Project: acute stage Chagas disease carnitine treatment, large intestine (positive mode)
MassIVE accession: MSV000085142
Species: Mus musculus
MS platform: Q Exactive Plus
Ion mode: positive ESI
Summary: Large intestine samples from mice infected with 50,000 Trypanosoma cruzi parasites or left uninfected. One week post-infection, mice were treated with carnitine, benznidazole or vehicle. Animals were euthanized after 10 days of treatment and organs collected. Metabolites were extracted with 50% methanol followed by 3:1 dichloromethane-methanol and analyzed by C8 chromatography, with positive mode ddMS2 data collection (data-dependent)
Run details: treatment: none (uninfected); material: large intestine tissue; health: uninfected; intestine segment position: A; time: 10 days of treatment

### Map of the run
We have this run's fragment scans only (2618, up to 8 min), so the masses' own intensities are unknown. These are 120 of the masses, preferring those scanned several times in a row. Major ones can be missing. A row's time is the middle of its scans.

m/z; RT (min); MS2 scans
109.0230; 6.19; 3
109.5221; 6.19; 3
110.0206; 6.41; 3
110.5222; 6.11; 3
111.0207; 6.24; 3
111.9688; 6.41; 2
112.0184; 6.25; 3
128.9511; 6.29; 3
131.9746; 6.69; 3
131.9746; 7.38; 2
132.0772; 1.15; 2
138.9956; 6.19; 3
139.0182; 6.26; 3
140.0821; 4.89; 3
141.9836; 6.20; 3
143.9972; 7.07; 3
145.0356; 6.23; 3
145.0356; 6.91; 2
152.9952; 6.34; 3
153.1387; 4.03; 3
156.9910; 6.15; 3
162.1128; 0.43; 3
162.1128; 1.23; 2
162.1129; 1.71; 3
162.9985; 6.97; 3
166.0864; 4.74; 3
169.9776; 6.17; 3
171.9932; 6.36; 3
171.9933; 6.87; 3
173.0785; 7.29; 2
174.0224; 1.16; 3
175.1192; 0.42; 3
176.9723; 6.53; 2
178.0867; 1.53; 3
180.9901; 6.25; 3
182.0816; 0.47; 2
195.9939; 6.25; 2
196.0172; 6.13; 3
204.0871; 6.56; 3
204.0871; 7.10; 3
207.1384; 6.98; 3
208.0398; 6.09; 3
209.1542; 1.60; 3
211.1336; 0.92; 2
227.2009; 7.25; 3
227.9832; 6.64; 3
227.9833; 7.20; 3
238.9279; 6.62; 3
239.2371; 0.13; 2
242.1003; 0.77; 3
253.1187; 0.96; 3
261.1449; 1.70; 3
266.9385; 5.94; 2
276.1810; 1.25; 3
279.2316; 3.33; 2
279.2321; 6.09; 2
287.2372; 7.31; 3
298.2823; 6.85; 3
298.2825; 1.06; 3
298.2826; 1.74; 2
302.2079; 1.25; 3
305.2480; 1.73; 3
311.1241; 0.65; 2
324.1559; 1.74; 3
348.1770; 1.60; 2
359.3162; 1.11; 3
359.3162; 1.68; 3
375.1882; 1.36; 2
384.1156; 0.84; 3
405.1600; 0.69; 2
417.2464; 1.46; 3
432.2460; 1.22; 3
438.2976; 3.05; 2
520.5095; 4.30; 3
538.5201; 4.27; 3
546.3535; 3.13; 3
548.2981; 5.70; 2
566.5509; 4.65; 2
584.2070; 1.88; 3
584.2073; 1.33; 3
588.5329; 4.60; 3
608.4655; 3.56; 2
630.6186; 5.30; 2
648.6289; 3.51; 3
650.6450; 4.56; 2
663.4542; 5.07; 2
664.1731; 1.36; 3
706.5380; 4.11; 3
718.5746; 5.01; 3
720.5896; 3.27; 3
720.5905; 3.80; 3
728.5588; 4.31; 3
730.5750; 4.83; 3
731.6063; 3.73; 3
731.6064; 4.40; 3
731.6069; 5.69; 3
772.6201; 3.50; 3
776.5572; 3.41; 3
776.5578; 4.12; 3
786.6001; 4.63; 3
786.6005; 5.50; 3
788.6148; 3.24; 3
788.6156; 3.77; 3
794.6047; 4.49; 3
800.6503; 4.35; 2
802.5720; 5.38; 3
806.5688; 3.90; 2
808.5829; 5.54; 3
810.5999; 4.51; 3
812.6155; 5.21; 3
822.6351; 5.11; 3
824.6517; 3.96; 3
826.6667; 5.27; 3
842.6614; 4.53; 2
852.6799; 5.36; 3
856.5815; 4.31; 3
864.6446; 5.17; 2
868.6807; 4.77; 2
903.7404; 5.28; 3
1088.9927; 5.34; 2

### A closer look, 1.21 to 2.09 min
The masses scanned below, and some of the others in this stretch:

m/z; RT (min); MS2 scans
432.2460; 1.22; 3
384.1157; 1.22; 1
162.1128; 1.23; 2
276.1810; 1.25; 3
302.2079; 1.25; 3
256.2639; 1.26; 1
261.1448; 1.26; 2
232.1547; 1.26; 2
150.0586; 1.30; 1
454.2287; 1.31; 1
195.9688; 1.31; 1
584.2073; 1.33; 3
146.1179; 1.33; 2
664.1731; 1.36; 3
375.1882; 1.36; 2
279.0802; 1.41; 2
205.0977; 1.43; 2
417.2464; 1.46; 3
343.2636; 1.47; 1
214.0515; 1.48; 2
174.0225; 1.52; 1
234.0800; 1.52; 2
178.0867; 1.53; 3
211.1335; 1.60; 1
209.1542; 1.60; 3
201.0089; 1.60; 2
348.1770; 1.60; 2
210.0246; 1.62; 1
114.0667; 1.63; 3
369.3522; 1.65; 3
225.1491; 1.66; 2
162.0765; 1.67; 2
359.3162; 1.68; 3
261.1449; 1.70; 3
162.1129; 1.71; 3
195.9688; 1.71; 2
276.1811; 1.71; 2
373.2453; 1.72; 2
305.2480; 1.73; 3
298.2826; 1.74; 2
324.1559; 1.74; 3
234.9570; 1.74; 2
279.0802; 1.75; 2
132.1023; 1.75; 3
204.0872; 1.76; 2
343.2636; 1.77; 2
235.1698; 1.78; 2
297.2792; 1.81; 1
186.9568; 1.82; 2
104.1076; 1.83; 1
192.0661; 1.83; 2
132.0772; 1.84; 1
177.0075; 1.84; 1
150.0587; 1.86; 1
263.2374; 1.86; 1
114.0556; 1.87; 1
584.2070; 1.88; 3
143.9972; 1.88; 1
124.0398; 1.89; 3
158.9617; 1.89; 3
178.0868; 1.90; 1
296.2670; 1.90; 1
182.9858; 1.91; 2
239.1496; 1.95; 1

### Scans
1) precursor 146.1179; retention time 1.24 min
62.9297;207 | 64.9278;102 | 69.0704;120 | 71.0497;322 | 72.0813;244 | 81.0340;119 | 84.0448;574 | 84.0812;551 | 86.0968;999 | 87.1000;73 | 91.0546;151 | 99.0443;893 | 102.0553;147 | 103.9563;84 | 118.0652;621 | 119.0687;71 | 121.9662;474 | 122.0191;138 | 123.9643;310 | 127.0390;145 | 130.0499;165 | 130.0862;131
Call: Ion formula C7H16NO2+; adduct and structure open.

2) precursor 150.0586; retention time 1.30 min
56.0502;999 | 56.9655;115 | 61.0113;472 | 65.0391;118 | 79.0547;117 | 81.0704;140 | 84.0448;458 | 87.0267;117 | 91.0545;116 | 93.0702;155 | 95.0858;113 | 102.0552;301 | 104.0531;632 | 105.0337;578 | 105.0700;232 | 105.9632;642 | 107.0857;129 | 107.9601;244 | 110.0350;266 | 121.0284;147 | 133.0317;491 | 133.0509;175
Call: [M+H]+ of C5H11NO2S; best candidate, uncertain: Methionine, CSCCC(N)C(=O)O. Confidence 0.65. Class: Carboxylic acids and derivatives.
Ranked candidates for C5H11NO2S [M+H]+:
  Methionine, CSCCC(N)C(=O)O 65%
  none of these 35%
Peak formulas, by exact mass:
  56.0502 = C3H6N+ loss of C2H6O2S
  61.0113 = C2H5S+ loss of C3H7NO2
  65.0391 = C5H5+
  84.0448 = C4H6NO+
  87.0267 = C4H7S+ loss of CH5NO2
  102.0552 = C4H8NO2+ loss of CH4S
  104.0531 = C4H10NS+ loss of CH2O2
  133.0317 = C5H9O2S+ loss of NH3

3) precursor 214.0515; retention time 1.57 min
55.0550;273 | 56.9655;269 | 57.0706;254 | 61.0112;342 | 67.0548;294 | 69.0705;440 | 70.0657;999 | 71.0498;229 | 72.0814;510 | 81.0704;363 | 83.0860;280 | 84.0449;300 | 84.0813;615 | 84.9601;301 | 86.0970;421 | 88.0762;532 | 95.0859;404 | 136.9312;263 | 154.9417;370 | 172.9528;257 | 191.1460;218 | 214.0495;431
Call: Likely N-acetyl-dl-methionine, CSCCC(NC(C)=O)C(=O)O (C7H13NO3S, [M+Na]+). This ion alone may not settle the call. Confidence 0.83.
Peak formulas, by exact mass:
  55.0550 = C4H7+ loss of C3H6NNaO3S
  57.0706 = C4H9+ loss of C3H4NNaO3S
  61.0112 = C2H5S+ loss of C5H8NNaO3
  67.0548 = C5H7+ loss of C2H6NNaO3S
  69.0705 = C5H9+ loss of C2H4NNaO3S
  70.0657 = C4H8N+ loss of C3H5NaO3S
  71.0498 = C4H7O+ loss of C3H6NNaO2S
  72.0814 = C4H10N+ loss of C3H3NaO3S
  81.0704 = C6H9+ loss of CH4NNaO3S
  83.0860 = C6H11+ loss of CH2NNaO3S
  84.0449 = C4H6NO+ loss of C3H7NaO2S
  84.0813 = C5H10N+ loss of C2H3NaO3S
  86.0970 = C5H12N+ loss of C2HNaO3S
  88.0762 = C4H10NO+ loss of C3H3NaO2S
  95.0859 = C7H11+ loss of H2NNaO3S
  214.0495 = precursor

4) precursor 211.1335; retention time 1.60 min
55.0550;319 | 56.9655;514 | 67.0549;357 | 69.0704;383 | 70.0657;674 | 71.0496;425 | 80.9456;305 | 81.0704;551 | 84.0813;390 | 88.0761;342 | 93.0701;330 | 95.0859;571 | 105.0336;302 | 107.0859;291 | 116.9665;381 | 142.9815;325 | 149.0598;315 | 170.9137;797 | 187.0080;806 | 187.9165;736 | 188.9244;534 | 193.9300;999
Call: Low-mass fragments fit 107.0859 C8H11+, 95.0859 C7H11+, 93.0701 C7H9+, 88.0761 C4H10NO+, 81.0704 C6H9+, 71.0496 C4H7O+, 69.0704 C5H9+, 67.0549 C5H7+, 55.0550 C4H7+. No formula scored well. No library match.

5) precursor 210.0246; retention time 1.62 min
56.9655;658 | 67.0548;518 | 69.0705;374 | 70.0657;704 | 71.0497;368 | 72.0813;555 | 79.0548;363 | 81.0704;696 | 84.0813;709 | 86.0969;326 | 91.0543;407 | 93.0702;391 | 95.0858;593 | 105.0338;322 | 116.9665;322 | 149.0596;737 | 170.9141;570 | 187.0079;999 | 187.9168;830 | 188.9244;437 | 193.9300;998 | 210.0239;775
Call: No formula scored well. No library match.

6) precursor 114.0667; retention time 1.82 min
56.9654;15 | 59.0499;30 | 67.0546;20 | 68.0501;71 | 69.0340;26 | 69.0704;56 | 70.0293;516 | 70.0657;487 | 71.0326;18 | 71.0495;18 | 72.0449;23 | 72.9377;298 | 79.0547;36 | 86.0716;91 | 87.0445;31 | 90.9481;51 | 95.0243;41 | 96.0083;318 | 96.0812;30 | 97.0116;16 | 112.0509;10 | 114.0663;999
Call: Likely Creatinine, CN1CC(=O)NC1=N or a close isomer (C4H7N3O, [M+H]+).

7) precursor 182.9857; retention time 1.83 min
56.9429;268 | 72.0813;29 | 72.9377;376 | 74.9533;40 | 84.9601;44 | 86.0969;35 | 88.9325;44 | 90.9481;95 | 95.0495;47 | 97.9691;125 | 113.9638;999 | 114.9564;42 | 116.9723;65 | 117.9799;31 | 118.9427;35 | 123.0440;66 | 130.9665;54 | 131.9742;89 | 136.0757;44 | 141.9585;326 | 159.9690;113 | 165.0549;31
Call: Reads as inorganic or metal-containing ion. Confidence 0.80.

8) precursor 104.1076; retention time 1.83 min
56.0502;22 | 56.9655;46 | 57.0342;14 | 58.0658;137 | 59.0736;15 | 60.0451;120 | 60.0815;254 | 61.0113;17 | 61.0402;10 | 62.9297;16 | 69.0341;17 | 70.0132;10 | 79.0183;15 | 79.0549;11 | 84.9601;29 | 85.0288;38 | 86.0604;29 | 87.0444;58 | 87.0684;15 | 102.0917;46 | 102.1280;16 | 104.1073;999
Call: Tentative composition C5H14NO+. Confidence 0.83.
Peak formulas, by exact mass:
  56.0502 = C3H6N+
  57.0342 = C3H5O+
  58.0658 = C3H8N+ loss of C2H6O
  60.0451 = C2H6NO+ loss of C3H8
  60.0815 = C3H10N+ loss of C2H4O
  104.1073 = precursor

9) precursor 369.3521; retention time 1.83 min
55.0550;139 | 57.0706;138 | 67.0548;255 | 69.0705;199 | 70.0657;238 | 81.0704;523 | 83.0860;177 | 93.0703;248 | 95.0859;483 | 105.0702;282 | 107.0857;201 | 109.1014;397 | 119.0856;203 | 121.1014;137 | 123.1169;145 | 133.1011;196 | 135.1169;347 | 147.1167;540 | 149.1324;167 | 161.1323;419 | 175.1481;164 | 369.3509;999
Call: Low-mass fragments fit 161.1323 C12H17+, 149.1324 C11H17+, 147.1167 C11H15+, 135.1169 C10H15+, 133.1011 C10H13+, 123.1169 C9H15+, 121.1014 C9H13+, 119.0856 C9H11+, 109.1014 C8H13+, 107.0857 C8H11+, 105.0702 C8H9+, 95.0859 C7H11+, 93.0703 C7H9+, 83.0860 C6H11+, 81.0704 C6H9+, 70.0657 C4H8N+, 69.0705 C5H9+, 67.0548 C5H7+, 57.0706 C4H9+, 55.0550 C4H7+. Possible markers: 70.0657 (proline immonium). No formula scored well. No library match.

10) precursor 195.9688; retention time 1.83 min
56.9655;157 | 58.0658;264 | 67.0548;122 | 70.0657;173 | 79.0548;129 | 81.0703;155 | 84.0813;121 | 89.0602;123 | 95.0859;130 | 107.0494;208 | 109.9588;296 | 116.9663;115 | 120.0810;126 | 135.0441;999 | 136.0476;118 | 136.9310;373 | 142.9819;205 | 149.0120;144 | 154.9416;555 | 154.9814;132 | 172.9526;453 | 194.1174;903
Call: No formula scored well. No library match.

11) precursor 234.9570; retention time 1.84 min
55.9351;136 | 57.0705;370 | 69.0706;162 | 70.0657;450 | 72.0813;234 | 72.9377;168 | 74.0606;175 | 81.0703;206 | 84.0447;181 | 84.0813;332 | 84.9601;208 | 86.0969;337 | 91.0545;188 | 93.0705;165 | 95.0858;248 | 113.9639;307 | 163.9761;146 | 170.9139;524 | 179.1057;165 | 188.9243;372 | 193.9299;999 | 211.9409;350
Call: Reads as inorganic or metal-containing ion. This scan alone may not settle the call. Confidence 0.78.

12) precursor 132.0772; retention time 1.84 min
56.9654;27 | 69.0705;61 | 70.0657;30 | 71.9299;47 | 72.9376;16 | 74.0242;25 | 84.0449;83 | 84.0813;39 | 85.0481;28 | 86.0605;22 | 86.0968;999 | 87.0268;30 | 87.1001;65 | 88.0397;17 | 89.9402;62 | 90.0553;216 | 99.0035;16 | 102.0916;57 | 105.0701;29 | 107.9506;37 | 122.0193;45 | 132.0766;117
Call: Ion formula C4H10N3O2+; adduct and structure open. Much of the strong signal is not assigned to this ion.

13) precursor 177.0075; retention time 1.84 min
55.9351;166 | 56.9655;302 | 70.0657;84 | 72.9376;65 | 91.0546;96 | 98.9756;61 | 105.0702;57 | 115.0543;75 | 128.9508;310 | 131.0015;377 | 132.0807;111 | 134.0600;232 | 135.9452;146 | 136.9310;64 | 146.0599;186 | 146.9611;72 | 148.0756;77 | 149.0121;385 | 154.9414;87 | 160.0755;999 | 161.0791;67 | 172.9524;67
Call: Likely iron adduct ion: FeC2H9N4O2+. This scan alone may not settle the call. Confidence 0.92.

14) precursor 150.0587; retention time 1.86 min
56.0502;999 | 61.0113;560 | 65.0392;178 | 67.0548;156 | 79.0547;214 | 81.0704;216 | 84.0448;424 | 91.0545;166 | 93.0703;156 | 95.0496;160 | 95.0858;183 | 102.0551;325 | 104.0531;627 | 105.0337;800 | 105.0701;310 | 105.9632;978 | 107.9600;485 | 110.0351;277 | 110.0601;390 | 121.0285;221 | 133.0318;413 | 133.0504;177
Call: [M+H]+ of C5H11NO2S; best candidate, uncertain: Methionine, CSCCC(N)C(=O)O. Much of the strong signal is not assigned to this ion.

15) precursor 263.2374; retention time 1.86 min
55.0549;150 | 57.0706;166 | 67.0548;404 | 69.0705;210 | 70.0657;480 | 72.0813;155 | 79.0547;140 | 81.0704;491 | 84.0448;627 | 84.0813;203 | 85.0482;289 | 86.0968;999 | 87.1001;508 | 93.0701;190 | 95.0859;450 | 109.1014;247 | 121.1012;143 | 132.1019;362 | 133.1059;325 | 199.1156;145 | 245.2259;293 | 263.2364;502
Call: Low-mass fragments fit 121.1012 C9H13+, 109.1014 C8H13+, 95.0859 C7H11+, 93.0701 C7H9+, 81.0704 C6H9+, 79.0547 C6H7+, 69.0705 C5H9+, 67.0548 C5H7+, 57.0706 C4H9+, 55.0549 C4H7+. No formula scored well. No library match.

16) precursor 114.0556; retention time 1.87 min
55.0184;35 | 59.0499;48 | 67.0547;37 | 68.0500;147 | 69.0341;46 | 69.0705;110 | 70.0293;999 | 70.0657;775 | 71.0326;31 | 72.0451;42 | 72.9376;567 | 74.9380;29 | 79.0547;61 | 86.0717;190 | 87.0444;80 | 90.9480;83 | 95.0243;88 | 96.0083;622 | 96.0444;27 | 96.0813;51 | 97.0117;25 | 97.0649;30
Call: Likely formula C5H7NO2 ([M+H]+, ion C5H8NO2+). Confidence 0.84.
Peak formulas, by exact mass:
  59.0499 = C3H7O+ loss of C2HNO
  68.0500 = C4H6N+ loss of CH2O2
  69.0341 = C4H5O+ loss of CH3NO
  70.0293 = C3H4NO+ loss of C2H4O
  70.0657 = C4H8N+ loss of CO2
  72.0451 = C3H6NO+ loss of C2H2O
  87.0444 = C4H7O2+ loss of HCN

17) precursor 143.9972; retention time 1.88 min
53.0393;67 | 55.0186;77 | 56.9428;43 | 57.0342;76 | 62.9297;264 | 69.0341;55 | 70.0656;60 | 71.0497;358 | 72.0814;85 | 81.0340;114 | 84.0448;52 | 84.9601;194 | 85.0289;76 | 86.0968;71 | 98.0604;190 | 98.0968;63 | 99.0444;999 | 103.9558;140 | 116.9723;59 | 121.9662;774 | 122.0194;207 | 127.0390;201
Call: Reads as inorganic or metal-containing ion. This scan alone may not settle the call. Confidence 0.78.

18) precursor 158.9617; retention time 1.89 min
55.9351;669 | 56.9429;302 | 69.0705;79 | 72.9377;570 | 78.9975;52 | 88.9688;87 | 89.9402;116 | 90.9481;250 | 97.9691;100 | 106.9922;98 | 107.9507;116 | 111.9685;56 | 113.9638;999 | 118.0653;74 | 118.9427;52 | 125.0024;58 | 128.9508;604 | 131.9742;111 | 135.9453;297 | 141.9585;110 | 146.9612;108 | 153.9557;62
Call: Reads as salt cluster ion. Confidence 0.80.

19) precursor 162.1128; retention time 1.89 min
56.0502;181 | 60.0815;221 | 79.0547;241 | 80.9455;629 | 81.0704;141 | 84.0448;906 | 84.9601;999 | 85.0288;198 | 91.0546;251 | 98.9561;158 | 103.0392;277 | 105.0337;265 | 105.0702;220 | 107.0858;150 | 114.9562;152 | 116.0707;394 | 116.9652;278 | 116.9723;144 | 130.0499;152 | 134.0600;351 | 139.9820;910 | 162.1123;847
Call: Ion formula C7H16NO3+; adduct and structure open. Much of the strong signal is not assigned to this ion.

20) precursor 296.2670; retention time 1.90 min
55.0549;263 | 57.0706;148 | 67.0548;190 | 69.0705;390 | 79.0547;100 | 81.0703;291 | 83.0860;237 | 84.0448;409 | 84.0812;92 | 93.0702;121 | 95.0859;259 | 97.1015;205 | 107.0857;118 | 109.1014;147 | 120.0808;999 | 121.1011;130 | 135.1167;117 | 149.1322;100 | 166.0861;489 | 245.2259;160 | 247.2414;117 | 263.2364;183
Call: Low-mass fragments fit 95.0859 C7H11+, 93.0702 C7H9+, 84.0812 C5H10N+, 84.0448 C4H6NO+, 83.0860 C6H11+, 81.0703 C6H9+, 79.0547 C6H7+, 69.0705 C5H9+, 67.0548 C5H7+, 57.0706 C4H9+, 55.0549 C4H7+. Possible markers: 84.0448 (glutamate or glutamine fragment). No formula scored well. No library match.

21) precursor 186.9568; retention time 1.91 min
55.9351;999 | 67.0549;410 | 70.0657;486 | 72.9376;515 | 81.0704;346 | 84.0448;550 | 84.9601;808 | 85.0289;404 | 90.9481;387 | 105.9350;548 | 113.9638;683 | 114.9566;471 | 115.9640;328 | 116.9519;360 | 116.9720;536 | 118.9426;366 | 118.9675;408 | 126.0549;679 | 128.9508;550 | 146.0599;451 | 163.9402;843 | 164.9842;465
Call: Reads as inorganic or metal-containing ion. Confidence 0.80.

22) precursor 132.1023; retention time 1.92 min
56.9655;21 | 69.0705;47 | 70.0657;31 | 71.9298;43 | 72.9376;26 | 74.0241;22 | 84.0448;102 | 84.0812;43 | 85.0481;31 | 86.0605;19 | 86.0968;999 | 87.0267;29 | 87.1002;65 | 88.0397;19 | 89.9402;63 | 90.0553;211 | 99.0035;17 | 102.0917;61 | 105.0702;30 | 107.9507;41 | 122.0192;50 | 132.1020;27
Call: [M+H]+ of C6H13NO2; a weak lead is Leucine, CC(C)CC(N)C(=O)O or something close to it. Confidence 0.64. Class: Carboxylic acids and derivatives.
Peak formulas, by exact mass:
  69.0705 = C5H9+ loss of CH5NO2
  84.0448 = C4H6NO+
  84.0812 = C5H10N+ loss of CH4O2
  86.0968 = C5H12N+ loss of CH2O2
  90.0553 = C3H8NO2+ loss of C3H6
  102.0917 = C5H12NO+ loss of CH2O
  132.1020 = precursor

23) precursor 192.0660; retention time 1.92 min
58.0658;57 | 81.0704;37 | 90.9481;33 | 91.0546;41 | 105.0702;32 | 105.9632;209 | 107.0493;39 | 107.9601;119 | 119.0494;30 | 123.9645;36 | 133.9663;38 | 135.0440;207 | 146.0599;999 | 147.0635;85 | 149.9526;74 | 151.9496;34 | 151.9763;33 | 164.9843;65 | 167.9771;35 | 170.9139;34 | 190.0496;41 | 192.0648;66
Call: [M+H]+ of C10H9NO3; best candidate, uncertain: 5-hydroxyindole-3-acetic acid, O=C(O)Cc1c[nH]c2ccc(O)cc12. Confidence 0.51.
Ranked candidates for C10H9NO3 [M+H]+:
  5-hydroxyindole-3-acetic acid, O=C(O)Cc1c[nH]c2ccc(O)cc12 51%
  none of these 49%
Peak formulas, by exact mass:
  91.0546 = C7H7+ loss of C3H3NO3
  135.0440 = C8H7O2+ loss of C2H3NO
  146.0599 = C9H8NO+ loss of CH2O2
  192.0648 = precursor

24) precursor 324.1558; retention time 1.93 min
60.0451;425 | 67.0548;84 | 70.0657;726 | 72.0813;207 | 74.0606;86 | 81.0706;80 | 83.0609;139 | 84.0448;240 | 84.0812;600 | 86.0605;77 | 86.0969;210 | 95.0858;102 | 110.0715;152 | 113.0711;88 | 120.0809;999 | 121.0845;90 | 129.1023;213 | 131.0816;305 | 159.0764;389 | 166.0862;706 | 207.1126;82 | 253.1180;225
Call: Likely formula C15H21N3O5 ([M+H]+, ion C15H22N3O5+). Confidence 0.99. Class: Polypeptides.
Ranked candidates for C15H21N3O5 [M+H]+:
  Ala-Ser-Phe, CC(N)C(=O)NC(CO)C(=O)NC(Cc1ccccc1)C(=O)O 29%
  Ser-Ala-Phe, CC(NC(=O)C(N)CO)C(=O)NC(Cc1ccccc1)C(=O)O 8%
  none of these 63%
Peak formulas, by exact mass:
  60.0451 = C2H6NO+
  67.0548 = C5H7+
  70.0657 = C4H8N+
  72.0813 = C4H10N+
  74.0606 = C3H8NO+
  81.0706 = C6H9+
  83.0609 = C4H7N2+
  84.0448 = C4H6NO+
  84.0812 = C5H10N+
  86.0605 = C4H8NO+
  86.0969 = C5H12N+
  95.0858 = C7H11+
  110.0715 = C5H8N3+
  113.0711 = C5H9N2O+
  120.0809 = C8H10N+
  129.1023 = C6H13N2O+ loss of C9H9NO4
  131.0816 = C5H11N2O2+ loss of C10H11NO3
  159.0764 = C6H11N2O3+ loss of C9H11NO2
  166.0862 = C9H12NO2+ loss of C6H10N2O3
  207.1126 = C11H15N2O2+ loss of C4H7NO3
  253.1180 = C12H17N2O4+ loss of C3H5NO

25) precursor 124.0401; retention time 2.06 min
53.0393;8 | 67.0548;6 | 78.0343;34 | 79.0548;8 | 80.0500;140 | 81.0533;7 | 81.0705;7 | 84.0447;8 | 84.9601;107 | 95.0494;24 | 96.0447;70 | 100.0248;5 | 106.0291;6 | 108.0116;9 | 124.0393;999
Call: Likely nicotinic acid, O=C(O)c1cccnc1 or a close isomer (C6H5NO2, [M+H]+). Confidence 0.72. Class: Pyridines and derivatives.
Ranked candidates for C6H5NO2 [M+H]+:
  nicotinic acid, O=C(O)c1cccnc1 46%
  none of these 54%
Peak formulas, by exact mass:
  53.0393 = C4H5+ loss of C2HNO2
  78.0343 = C5H4N+ loss of CH2O2
  80.0500 = C5H6N+ loss of CO2
  96.0447 = C5H6NO+ loss of CO
  106.0291 = C6H4NO+ loss of H2O
  124.0393 = precursor

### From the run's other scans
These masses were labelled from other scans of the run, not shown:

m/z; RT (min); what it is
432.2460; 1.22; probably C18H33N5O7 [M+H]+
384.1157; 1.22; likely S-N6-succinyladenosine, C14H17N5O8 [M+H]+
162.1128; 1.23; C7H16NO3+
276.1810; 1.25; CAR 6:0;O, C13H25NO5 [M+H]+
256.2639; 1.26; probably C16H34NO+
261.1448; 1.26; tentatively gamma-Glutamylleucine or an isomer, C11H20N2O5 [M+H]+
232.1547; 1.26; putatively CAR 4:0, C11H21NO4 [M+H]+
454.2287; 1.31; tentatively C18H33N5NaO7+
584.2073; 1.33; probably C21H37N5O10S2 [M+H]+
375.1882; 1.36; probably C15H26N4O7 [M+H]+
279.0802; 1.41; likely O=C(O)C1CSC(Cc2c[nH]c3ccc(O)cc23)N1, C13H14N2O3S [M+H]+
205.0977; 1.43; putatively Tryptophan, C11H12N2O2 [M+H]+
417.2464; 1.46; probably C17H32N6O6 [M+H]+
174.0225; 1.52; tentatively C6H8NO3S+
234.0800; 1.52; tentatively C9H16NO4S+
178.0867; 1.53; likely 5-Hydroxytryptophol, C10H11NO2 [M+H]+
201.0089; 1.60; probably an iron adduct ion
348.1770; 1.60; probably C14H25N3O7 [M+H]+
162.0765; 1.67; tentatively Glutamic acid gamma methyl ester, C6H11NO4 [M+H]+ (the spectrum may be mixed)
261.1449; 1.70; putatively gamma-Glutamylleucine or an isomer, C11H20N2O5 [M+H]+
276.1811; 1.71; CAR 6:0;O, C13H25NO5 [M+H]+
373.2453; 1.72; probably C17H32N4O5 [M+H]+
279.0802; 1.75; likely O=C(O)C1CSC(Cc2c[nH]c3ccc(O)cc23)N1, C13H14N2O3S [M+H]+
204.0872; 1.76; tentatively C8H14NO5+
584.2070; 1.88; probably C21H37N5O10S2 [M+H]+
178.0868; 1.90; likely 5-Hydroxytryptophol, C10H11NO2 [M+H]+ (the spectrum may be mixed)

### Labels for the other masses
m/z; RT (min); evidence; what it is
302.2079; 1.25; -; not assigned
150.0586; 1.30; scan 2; tentatively Methionine, C5H11NO2S [M+H]+
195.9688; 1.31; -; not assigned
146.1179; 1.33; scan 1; probably C7H16NO2+
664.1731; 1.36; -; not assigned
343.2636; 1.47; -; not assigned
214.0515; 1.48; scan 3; likely N-acetyl-dl-methionine, C7H13NO3S [M+Na]+
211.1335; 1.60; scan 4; not assigned
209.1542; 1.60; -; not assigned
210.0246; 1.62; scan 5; not assigned
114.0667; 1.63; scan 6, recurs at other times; likely Creatinine or an isomer, C4H7N3O [M+H]+ (perhaps background, or a peak's tail)
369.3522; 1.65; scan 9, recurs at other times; not assigned (perhaps background, or a peak's tail)
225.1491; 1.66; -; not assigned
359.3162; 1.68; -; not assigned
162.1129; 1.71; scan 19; probably C7H16NO3+ (the spectrum may be mixed)
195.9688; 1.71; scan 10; not assigned
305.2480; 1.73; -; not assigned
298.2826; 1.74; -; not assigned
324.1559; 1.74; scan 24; probably C15H21N3O5 [M+H]+
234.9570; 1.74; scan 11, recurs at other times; probably an inorganic or metal-containing ion (perhaps background, or a peak's tail)
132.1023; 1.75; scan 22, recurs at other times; tentatively Leucine or an isomer, C6H13NO2 [M+H]+ (perhaps background, or a peak's tail)
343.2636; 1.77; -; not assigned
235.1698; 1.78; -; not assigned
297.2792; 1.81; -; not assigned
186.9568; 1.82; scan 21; probably an inorganic or metal-containing ion
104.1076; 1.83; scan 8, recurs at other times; tentatively C5H14NO+ (perhaps background, or a peak's tail)
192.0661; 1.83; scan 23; tentatively 5-hydroxyindole-3-acetic acid, C10H9NO3 [M+H]+
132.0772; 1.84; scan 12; probably C4H10N3O2+ (the spectrum may be mixed)
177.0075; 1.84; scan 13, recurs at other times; probably an iron adduct ion (perhaps background, or a peak's tail)
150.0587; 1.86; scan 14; tentatively Methionine, C5H11NO2S [M+H]+ (the spectrum may be mixed)
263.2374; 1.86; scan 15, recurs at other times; not assigned (perhaps background, or a peak's tail)
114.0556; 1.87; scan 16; probably C5H7NO2 [M+H]+
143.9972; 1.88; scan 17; probably an inorganic or metal-containing ion
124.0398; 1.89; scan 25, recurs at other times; likely nicotinic acid or an isomer, C6H5NO2 [M+H]+ (perhaps background, or a peak's tail)
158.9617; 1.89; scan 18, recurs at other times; probably a salt cluster ion (perhaps background, or a peak's tail)
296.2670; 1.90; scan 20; not assigned
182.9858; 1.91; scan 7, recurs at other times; probably an inorganic or metal-containing ion (perhaps background, or a peak's tail)
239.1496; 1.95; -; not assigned